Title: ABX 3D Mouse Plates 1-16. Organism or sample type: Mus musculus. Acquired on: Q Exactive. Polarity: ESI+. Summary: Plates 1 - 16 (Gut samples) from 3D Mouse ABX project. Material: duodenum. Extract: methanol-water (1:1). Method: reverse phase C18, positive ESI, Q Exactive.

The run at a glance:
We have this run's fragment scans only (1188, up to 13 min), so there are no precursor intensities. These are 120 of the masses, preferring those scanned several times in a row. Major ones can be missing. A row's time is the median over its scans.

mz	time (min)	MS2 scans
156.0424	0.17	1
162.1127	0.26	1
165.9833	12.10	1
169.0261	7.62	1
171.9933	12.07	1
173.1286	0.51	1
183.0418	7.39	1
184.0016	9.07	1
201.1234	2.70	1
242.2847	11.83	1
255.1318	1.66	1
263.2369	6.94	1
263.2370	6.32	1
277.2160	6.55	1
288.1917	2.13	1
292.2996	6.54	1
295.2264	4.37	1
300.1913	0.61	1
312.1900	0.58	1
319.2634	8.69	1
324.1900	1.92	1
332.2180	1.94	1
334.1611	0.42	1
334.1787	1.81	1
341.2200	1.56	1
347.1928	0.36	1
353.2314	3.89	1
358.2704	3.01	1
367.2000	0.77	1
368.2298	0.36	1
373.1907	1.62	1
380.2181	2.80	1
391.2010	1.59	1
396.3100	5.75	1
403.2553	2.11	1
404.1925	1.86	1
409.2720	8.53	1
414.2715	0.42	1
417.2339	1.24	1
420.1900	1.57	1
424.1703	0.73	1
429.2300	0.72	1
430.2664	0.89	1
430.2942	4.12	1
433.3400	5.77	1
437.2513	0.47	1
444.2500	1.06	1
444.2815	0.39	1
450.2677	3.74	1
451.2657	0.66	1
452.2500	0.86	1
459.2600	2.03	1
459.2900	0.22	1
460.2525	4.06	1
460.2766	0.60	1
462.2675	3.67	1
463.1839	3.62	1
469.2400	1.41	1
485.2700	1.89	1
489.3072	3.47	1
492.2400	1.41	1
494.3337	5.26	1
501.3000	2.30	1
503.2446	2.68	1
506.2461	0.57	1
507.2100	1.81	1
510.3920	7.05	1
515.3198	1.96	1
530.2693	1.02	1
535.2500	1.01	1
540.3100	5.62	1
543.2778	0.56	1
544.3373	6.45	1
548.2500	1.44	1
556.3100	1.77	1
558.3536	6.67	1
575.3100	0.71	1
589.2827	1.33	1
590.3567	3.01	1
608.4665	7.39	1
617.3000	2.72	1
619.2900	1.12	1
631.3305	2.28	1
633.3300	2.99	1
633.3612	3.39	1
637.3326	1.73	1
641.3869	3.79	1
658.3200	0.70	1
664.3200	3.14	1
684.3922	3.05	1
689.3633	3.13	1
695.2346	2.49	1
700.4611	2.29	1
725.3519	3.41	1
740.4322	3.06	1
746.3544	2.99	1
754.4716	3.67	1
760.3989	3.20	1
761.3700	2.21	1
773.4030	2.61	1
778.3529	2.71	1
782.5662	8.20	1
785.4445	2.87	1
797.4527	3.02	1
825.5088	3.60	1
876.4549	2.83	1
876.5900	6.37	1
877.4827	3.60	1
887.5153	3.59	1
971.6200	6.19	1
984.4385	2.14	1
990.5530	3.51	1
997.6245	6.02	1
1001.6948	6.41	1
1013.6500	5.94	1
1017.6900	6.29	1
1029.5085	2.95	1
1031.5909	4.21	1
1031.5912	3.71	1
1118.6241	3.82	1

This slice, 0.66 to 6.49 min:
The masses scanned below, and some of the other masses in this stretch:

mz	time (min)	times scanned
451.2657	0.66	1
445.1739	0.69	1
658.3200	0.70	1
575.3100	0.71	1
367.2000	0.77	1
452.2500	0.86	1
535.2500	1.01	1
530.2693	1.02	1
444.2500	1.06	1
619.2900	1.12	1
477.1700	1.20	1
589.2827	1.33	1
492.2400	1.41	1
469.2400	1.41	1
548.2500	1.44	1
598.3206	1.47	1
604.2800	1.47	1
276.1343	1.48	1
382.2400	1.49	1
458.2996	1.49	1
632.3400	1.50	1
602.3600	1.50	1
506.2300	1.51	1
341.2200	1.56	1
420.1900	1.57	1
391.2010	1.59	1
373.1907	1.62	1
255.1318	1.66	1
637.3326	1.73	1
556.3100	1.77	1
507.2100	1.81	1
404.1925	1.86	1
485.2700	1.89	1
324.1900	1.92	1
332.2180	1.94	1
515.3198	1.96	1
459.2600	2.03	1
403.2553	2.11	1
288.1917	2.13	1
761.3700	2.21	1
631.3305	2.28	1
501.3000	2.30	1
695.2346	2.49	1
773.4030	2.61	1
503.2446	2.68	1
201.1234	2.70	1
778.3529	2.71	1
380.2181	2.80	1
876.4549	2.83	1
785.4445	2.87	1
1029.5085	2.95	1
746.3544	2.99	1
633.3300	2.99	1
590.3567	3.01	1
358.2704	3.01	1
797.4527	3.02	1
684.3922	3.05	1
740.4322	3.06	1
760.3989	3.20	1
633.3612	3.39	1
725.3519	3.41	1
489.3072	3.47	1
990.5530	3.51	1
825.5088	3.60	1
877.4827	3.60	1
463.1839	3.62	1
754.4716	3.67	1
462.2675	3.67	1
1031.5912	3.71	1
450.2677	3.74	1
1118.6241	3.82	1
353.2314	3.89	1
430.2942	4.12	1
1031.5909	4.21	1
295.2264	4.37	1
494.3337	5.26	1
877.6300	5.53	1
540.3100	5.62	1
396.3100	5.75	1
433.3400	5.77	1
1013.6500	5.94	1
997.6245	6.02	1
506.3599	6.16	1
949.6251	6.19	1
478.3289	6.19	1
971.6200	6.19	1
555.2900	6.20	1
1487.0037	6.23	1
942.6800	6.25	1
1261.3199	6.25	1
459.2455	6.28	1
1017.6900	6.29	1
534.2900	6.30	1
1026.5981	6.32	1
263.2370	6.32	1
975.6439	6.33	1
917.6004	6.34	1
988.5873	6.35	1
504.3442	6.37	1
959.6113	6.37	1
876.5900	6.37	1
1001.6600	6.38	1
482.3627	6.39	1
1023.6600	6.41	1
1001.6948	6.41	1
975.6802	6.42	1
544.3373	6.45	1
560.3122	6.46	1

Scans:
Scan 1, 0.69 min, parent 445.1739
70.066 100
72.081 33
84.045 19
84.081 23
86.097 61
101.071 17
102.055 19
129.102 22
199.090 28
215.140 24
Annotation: Small ions: 102.055 C4H8NO2+, 101.071 C4H9N2O+, 86.097 C5H12N+, 84.081 C5H10N+, 84.045 C4H6NO+, 72.081 C4H10N+, 70.066 C4H8N+.

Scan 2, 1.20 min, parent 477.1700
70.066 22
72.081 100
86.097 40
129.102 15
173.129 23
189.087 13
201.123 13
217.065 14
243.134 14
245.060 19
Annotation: Tentative formulas, best first: C23H29N2O7S+, score 0.15. Small ions: 173.129 C8H17N2O2+, 86.097 C5H12N+, 72.081 C4H10N+, 70.066 C4H8N+.

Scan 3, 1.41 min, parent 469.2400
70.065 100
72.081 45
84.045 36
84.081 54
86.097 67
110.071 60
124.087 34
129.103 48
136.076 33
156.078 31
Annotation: Ion C20H33N6O7+, likely [M+H]+ of C20H32N6O7; structure open.
Fragment ions:
- m/z 156.078 C6H10N3O2+
- m/z 136.076 C8H10NO+
- m/z 124.087 C6H10N3+
- m/z 110.071 C5H8N3+
- m/z 86.097 C5H12N+
- m/z 84.081 C5H10N+
- m/z 84.045 C4H6NO+
- m/z 72.081 C4H10N+
- m/z 70.065 C4H8N+

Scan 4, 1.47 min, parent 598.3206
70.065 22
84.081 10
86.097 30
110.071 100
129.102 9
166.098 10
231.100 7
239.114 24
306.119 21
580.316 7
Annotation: Ion C26H44N7O9+, likely [M+H]+ of C26H43N7O9; structure open.
Fragment ions:
- m/z 239.114 C10H15N4O3+
- m/z 166.098 C8H12N3O+
- m/z 110.071 C5H8N3+
- m/z 86.097 C5H12N+
- m/z 84.081 C5H10N+
- m/z 70.065 C4H8N+

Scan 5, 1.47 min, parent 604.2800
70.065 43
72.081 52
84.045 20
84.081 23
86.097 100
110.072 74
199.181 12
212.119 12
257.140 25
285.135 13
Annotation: Tentative formulas, best first: C23H43N5NaO12+, score 0.16. Small ions: 110.072 C5H8N3+, 86.097 C5H12N+, 84.081 C5H10N+, 84.045 C4H6NO+, 72.081 C4H10N+, 70.065 C4H8N+.

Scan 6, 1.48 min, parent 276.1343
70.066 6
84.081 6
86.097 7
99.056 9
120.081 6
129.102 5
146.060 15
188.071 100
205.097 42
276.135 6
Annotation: [M+H]+ of C14H17N3O3; probably Alanyl-tryptophan, CC(N)C(=O)NC(Cc1c[nH]c2ccccc12)C(=O)O or a near isomer. Class: Carboxylic acids and derivatives.
Fragment ions:
- m/z 276.135 precursor
- m/z 205.097 C11H13N2O2+
- m/z 188.071 C11H10NO2+
- m/z 146.060 C9H8NO+
- m/z 120.081 C8H10N+
- m/z 99.056 C4H7N2O+
- m/z 86.097 C5H12N+
- m/z 84.081 C5H10N+
- m/z 70.066 C4H8N+

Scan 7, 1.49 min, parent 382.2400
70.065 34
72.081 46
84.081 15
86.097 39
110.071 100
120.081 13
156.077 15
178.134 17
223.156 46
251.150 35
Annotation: Small ions: 156.077 C6H10N3O2+, 120.081 C8H10N+, 110.071 C5H8N3+, 86.097 C5H12N+, 84.081 C5H10N+, 72.081 C4H10N+, 70.065 C4H8N+.

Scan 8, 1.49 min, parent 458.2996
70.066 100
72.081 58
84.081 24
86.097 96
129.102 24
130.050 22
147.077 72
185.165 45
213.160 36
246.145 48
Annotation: Small ions: 147.077 C5H11N2O3+, 130.050 C5H8NO3+, 86.097 C5H12N+, 84.081 C5H10N+, 72.081 C4H10N+, 70.066 C4H8N+.

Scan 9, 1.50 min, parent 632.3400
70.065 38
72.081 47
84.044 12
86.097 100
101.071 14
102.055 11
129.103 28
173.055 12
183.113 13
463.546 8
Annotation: Small ions: 102.055 C4H8NO2+, 101.071 C4H9N2O+, 86.097 C5H12N+, 84.044 C4H6NO+, 72.081 C4H10N+, 70.065 C4H8N+.

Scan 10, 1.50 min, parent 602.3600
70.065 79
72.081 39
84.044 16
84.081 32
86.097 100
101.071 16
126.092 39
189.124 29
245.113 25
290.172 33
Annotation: Small ions: 126.092 C7H12NO+, 101.071 C4H9N2O+, 86.097 C5H12N+, 84.081 C5H10N+, 84.044 C4H6NO+, 72.081 C4H10N+, 70.065 C4H8N+.

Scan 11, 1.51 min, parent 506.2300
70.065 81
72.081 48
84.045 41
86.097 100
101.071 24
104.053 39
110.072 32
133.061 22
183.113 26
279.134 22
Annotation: Best ion formula, uncertain: C20H36N5O8S+. This ion alone may not settle the call.
Fragment ions:
- m/z 279.134 C14H19N2O4+
- m/z 183.113 C9H15N2O2+
- m/z 133.061 C4H9N2O3+
- m/z 110.072 C5H8N3+
- m/z 104.053 C4H10NS+
- m/z 101.071 C4H9N2O+
- m/z 86.097 C5H12N+
- m/z 84.045 C4H6NO+
- m/z 72.081 C4H10N+
- m/z 70.065 C4H8N+

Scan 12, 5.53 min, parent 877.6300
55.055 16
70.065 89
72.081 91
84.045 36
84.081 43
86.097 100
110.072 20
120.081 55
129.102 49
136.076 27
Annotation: Small ions: 136.076 C8H10NO+, 120.081 C8H10N+, 110.072 C5H8N3+, 86.097 C5H12N+, 84.081 C5H10N+, 84.045 C4H6NO+, 72.081 C4H10N+, 70.065 C4H8N+, 55.055 C4H7+.

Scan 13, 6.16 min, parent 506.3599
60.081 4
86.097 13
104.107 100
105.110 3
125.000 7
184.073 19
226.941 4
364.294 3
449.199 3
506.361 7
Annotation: Likely the lipid LPC O-18:2 (C26H52NO6P, [M+H]+).
Fragment ions:
- m/z 506.361 precursor
- m/z 184.073 C5H15NO4P+
- m/z 125.000 C2H6O4P+
- m/z 104.107 C5H14NO+
- m/z 86.097 C5H12N+
- m/z 60.081 C3H10N+

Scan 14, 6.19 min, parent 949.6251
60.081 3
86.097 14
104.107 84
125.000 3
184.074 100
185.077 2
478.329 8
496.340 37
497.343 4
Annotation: Small ions: 104.107 C5H14NO+, 86.097 C5H12N+.

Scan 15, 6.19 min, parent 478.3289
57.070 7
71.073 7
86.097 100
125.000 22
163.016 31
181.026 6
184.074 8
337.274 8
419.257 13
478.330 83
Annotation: Likely the lipid LPC 16:0 (C24H50NO7P, [M+H-H2O]+).
Fragment ions:
- m/z 478.330 precursor
- m/z 419.257 C21H40O6P+
- m/z 337.274 C21H37O3+
- m/z 184.074 C5H15NO4P+
- m/z 181.026 C5H10O5P+
- m/z 163.016 C5H8O4P+
- m/z 125.000 C2H6O4P+
- m/z 86.097 C5H12N+
- m/z 57.070 C4H9+

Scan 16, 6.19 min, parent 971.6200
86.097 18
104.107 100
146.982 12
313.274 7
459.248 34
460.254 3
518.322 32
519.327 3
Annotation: Small ions: 104.107 C5H14NO+, 86.097 C5H12N+.

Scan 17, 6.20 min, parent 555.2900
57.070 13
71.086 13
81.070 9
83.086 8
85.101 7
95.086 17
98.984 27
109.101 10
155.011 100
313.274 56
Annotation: Likely the lipid LPI 16:0 (C25H49O12P, [M+H-H2O]+).
Fragment ions:
- m/z 313.274 C19H37O3+
- m/z 155.011 C3H8O5P+
- m/z 109.101 C8H13+
- m/z 98.984 H4O4P+
- m/z 95.086 C7H11+
- m/z 85.101 C6H13+
- m/z 83.086 C6H11+
- m/z 81.070 C6H9+
- m/z 71.086 C5H11+
- m/z 57.070 C4H9+

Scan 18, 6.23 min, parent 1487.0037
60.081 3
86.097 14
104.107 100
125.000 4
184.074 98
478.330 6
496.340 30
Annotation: Small ions: 104.107 C5H14NO+, 86.097 C5H12N+.

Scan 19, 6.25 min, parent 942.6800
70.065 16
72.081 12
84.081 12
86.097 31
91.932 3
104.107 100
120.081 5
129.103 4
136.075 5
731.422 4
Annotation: Small ions: 104.107 C5H14NO+, 86.097 C5H12N+, 84.081 C5H10N+, 72.081 C4H10N+, 70.065 C4H8N+.

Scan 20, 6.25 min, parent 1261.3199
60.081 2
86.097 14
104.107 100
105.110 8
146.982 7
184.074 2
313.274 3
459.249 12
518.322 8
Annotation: Small ions: 104.107 C5H14NO+, 86.097 C5H12N+.

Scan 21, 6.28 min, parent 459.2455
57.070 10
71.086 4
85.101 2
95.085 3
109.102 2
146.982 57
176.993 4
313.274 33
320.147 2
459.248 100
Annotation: Small ions: 95.085 C7H11+, 71.086 C5H11+, 57.070 C4H9+.

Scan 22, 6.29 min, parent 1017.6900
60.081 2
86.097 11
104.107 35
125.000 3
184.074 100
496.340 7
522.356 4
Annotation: Small ions: 104.107 C5H14NO+, 86.097 C5H12N+.

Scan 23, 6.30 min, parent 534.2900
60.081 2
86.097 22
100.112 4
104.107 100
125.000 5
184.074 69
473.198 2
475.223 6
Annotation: Small ions: 104.107 C5H14NO+, 86.097 C5H12N+.

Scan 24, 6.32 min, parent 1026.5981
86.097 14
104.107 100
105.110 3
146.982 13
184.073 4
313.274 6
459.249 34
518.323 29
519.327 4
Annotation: Small ions: 104.107 C5H14NO+, 86.097 C5H12N+.

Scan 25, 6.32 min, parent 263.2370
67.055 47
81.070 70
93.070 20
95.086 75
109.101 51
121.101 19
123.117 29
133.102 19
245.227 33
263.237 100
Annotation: The ion is C18H31O+. Class: Fatty Acyls.
Fragment ions:
- m/z 263.237 precursor
- m/z 245.227 C18H29+
- m/z 133.102 C10H13+
- m/z 123.117 C9H15+
- m/z 121.101 C9H13+
- m/z 109.101 C8H13+
- m/z 95.086 C7H11+
- m/z 93.070 C7H9+
- m/z 81.070 C6H9+
- m/z 67.055 C5H7+

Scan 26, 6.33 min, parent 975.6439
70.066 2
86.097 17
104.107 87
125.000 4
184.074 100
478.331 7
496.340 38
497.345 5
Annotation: Small ions: 104.107 C5H14NO+, 86.097 C5H12N+.

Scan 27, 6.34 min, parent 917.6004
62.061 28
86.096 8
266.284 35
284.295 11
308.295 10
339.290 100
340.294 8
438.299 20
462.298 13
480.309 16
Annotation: Best ion formula, uncertain: C44H91N2O13P2+. This ion alone may not settle the call.
Fragment ions:
- m/z 480.309 C23H47NO7P+
- m/z 462.298 C23H45NO6P+
- m/z 438.299 C21H45NO6P+
- m/z 339.290 C21H39O3+
- m/z 308.295 C20H38NO+
- m/z 284.295 C18H38NO+
- m/z 266.284 C18H36N+
- m/z 86.096 C5H12N+
- m/z 62.061 C2H8NO+

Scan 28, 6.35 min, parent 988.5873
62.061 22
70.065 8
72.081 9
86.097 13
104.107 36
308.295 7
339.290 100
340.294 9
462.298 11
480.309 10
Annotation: Small ions: 104.107 C5H14NO+, 86.097 C5H12N+, 72.081 C4H10N+, 70.065 C4H8N+, 62.061 C2H8NO+.

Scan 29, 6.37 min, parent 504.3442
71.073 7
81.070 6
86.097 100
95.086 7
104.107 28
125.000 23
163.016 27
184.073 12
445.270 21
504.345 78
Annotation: A weak lead: LPC O-16:0, C24H52NO6P, [M+Na]+. This ion alone may not settle the call.
Fragment ions:
- m/z 504.345 precursor
- m/z 445.270 C21H43NaO6P+
- m/z 104.107 C5H14NO+
- m/z 95.086 C7H11+
- m/z 86.097 C5H12N+
- m/z 81.070 C6H9+

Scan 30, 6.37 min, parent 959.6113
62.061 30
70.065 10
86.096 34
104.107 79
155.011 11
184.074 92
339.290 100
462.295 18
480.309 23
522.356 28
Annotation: The ion is C46H93N2O14P2+. A better scan would help confirm this.
Fragment ions:
- m/z 480.309 C23H47NO7P+
- m/z 339.290 C21H39O3+
- m/z 184.074 C5H15NO4P+
- m/z 155.011 C3H8O5P+
- m/z 104.107 C5H14NO+
- m/z 86.096 C5H12N+
- m/z 70.065 C4H8N+
- m/z 62.061 C2H8NO+

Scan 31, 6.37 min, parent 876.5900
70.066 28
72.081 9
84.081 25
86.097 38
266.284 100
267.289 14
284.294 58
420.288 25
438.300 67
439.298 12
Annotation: Small ions: 86.097 C5H12N+, 84.081 C5H10N+, 72.081 C4H10N+, 70.066 C4H8N+.

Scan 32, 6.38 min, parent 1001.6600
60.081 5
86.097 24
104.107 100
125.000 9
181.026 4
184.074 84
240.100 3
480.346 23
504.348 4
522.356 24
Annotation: Small ions: 104.107 C5H14NO+, 86.097 C5H12N+, 60.081 C3H10N+.

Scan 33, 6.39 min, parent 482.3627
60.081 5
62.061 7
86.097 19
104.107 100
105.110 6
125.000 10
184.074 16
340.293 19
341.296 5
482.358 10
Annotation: Comes out with scan 29, and the two masses fit one molecule, C24H52NO6P, as [M+Na]+ there and [M+H]+ here. [M+H]+ of C24H52NO6P. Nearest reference: LPC O-16:0; the fit is partial. (ether lysophosphatidylcholine).
Fragment ions:
- m/z 482.358 precursor
- m/z 184.074 C5H15NO4P+
- m/z 125.000 C2H6O4P+
- m/z 104.107 C5H14NO+
- m/z 86.097 C5H12N+
- m/z 60.081 C3H10N+

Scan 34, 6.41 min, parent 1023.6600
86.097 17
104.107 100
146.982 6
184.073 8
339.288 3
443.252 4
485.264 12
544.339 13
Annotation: Small ions: 104.107 C5H14NO+, 86.097 C5H12N+.

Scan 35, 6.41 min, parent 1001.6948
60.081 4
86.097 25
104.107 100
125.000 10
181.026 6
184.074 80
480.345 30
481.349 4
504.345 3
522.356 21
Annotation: Small ions: 104.107 C5H14NO+, 86.097 C5H12N+.

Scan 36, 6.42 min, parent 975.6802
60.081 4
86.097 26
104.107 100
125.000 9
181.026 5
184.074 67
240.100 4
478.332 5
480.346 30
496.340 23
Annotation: Small ions: 104.107 C5H14NO+, 86.097 C5H12N+.

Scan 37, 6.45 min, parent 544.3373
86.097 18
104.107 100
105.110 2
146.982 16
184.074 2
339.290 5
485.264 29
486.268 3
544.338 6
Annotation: C26H52NO7P, seen as [M+Na]+: LPC 18:1. Compound class: lysophosphatidylcholine.
Fragment ions:
- m/z 544.338 precursor
- m/z 485.264 C23H43NaO7P+
- m/z 339.290 C21H39O3+
- m/z 146.982 C2H5NaO4P+
- m/z 104.107 C5H14NO+
- m/z 86.097 C5H12N+

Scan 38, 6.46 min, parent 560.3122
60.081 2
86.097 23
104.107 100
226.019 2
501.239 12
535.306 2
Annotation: Elutes with scan 37, and the two masses fit one molecule, C26H52NO7P, as [M+Na]+ there and [M+K]+ here. Likely the lipid LPC 18:1 (C26H52NO7P, [M+K]+).
Fragment ions:
- m/z 501.239 C23H43KO7P+
- m/z 104.107 C5H14NO+
- m/z 86.097 C5H12N+

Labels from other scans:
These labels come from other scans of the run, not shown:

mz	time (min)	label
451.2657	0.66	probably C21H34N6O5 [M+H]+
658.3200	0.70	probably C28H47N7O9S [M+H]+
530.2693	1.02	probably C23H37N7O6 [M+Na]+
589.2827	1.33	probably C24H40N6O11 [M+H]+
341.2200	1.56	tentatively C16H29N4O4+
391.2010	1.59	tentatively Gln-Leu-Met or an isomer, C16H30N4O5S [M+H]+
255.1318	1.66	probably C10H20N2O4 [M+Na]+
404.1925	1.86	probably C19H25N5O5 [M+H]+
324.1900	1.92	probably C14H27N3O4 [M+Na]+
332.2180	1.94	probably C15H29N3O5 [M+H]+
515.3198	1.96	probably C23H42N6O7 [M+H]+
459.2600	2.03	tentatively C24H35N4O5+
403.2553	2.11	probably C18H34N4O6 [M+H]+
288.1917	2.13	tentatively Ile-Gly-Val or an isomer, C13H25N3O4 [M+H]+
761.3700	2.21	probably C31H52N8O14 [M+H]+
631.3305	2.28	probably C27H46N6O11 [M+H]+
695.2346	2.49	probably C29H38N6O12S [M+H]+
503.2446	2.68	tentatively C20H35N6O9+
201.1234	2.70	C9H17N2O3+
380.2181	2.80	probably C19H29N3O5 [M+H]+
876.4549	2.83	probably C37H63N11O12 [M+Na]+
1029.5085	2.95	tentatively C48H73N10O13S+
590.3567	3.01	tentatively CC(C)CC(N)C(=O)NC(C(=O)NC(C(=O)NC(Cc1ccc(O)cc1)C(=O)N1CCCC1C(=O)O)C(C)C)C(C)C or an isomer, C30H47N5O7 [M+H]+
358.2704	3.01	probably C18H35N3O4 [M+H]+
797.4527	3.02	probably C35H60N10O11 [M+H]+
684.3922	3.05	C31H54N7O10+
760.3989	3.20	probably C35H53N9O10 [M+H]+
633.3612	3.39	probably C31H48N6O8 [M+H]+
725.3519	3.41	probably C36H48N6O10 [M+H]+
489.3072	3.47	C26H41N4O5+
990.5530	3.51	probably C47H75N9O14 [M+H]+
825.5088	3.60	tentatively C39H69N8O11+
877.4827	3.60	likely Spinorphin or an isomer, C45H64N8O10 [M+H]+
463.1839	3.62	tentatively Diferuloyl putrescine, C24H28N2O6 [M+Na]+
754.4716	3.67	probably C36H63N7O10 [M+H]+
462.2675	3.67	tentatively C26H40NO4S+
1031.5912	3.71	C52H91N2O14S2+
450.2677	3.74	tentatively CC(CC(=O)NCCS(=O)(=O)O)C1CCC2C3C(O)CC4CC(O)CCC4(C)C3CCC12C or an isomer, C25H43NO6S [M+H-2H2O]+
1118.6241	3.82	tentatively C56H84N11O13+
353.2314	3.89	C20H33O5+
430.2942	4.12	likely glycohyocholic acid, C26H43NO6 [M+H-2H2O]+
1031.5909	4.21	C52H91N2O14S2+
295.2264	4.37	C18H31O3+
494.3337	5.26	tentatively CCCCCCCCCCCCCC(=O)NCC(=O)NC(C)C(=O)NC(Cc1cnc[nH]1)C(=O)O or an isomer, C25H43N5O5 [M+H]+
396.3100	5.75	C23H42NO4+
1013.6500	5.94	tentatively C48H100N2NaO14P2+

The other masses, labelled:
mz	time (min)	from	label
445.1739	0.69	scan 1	unlabelled
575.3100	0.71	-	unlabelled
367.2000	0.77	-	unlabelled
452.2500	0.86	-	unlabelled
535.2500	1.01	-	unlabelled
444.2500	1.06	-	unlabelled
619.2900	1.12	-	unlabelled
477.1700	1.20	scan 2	unlabelled
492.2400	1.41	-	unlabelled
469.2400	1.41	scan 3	probably C20H32N6O7 [M+H]+
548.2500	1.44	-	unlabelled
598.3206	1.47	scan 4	probably C26H43N7O9 [M+H]+
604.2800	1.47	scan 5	unlabelled
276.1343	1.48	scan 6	likely Alanyl-tryptophan or an isomer, C14H17N3O3 [M+H]+
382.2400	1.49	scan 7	unlabelled
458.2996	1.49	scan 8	unlabelled
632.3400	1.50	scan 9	unlabelled
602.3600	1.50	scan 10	unlabelled
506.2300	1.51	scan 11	tentatively C20H36N5O8S+
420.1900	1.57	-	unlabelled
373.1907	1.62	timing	probably [M+H-H2O]+ of the molecule that gives 391.2010 (tentatively Gln-Leu-Met or an isomer)
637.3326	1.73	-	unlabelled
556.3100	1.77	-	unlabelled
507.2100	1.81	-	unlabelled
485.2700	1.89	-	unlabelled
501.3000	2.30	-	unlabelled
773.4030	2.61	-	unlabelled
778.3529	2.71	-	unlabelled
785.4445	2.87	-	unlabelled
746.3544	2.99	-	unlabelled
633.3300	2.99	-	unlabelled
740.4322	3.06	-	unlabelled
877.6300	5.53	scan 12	unlabelled
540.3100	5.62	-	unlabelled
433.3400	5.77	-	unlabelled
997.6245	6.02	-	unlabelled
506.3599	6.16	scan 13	likely LPC O-18:2, C26H52NO6P [M+H]+
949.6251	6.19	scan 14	unlabelled
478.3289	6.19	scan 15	likely LPC 16:0, C24H50NO7P [M+H-H2O]+
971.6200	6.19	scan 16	unlabelled
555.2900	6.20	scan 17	likely LPI 16:0, C25H49O12P [M+H-H2O]+
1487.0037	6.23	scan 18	unlabelled
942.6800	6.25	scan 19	unlabelled
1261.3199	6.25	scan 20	unlabelled
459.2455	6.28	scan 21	unlabelled
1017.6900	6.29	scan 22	unlabelled
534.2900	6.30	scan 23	unlabelled
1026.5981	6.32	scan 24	unlabelled
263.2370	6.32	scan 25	C18H31O+
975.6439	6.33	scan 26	unlabelled
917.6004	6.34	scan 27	tentatively C44H91N2O13P2+
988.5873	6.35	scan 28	unlabelled
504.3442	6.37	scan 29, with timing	probably [M+Na]+ of the molecule that gives 482.3627 (tentatively LPC O-16:0 or an isomer)
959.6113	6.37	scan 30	probably C46H93N2O14P2+
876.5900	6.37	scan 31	unlabelled
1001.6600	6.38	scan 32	unlabelled
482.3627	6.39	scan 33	tentatively LPC O-16:0 or an isomer, C24H52NO6P [M+H]+
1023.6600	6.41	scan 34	unlabelled
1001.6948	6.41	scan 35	unlabelled
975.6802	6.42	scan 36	unlabelled
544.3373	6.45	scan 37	putatively LPC 18:1, C26H52NO7P [M+Na]+
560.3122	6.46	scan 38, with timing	probably [M+K]+ of the molecule that gives 544.3373 (putatively LPC 18:1)

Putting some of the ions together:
- At 1.59 min, 2 masses probably come from one molecule, tentatively Gln-Leu-Met or an isomer (C16H30N4O5S): 391.2010 [M+H]+ and 373.1907 [M+H-H2O]+.
- At 6.39 min, 2 masses probably come from one molecule, tentatively LPC O-16:0 or an isomer (C24H52NO6P): 482.3627 [M+H]+ and 504.3442 [M+Na]+.
- At 6.45 min, 2 masses probably come from one molecule, putatively LPC 18:1 (C26H52NO7P): 544.3373 [M+Na]+ and 560.3122 [M+K]+.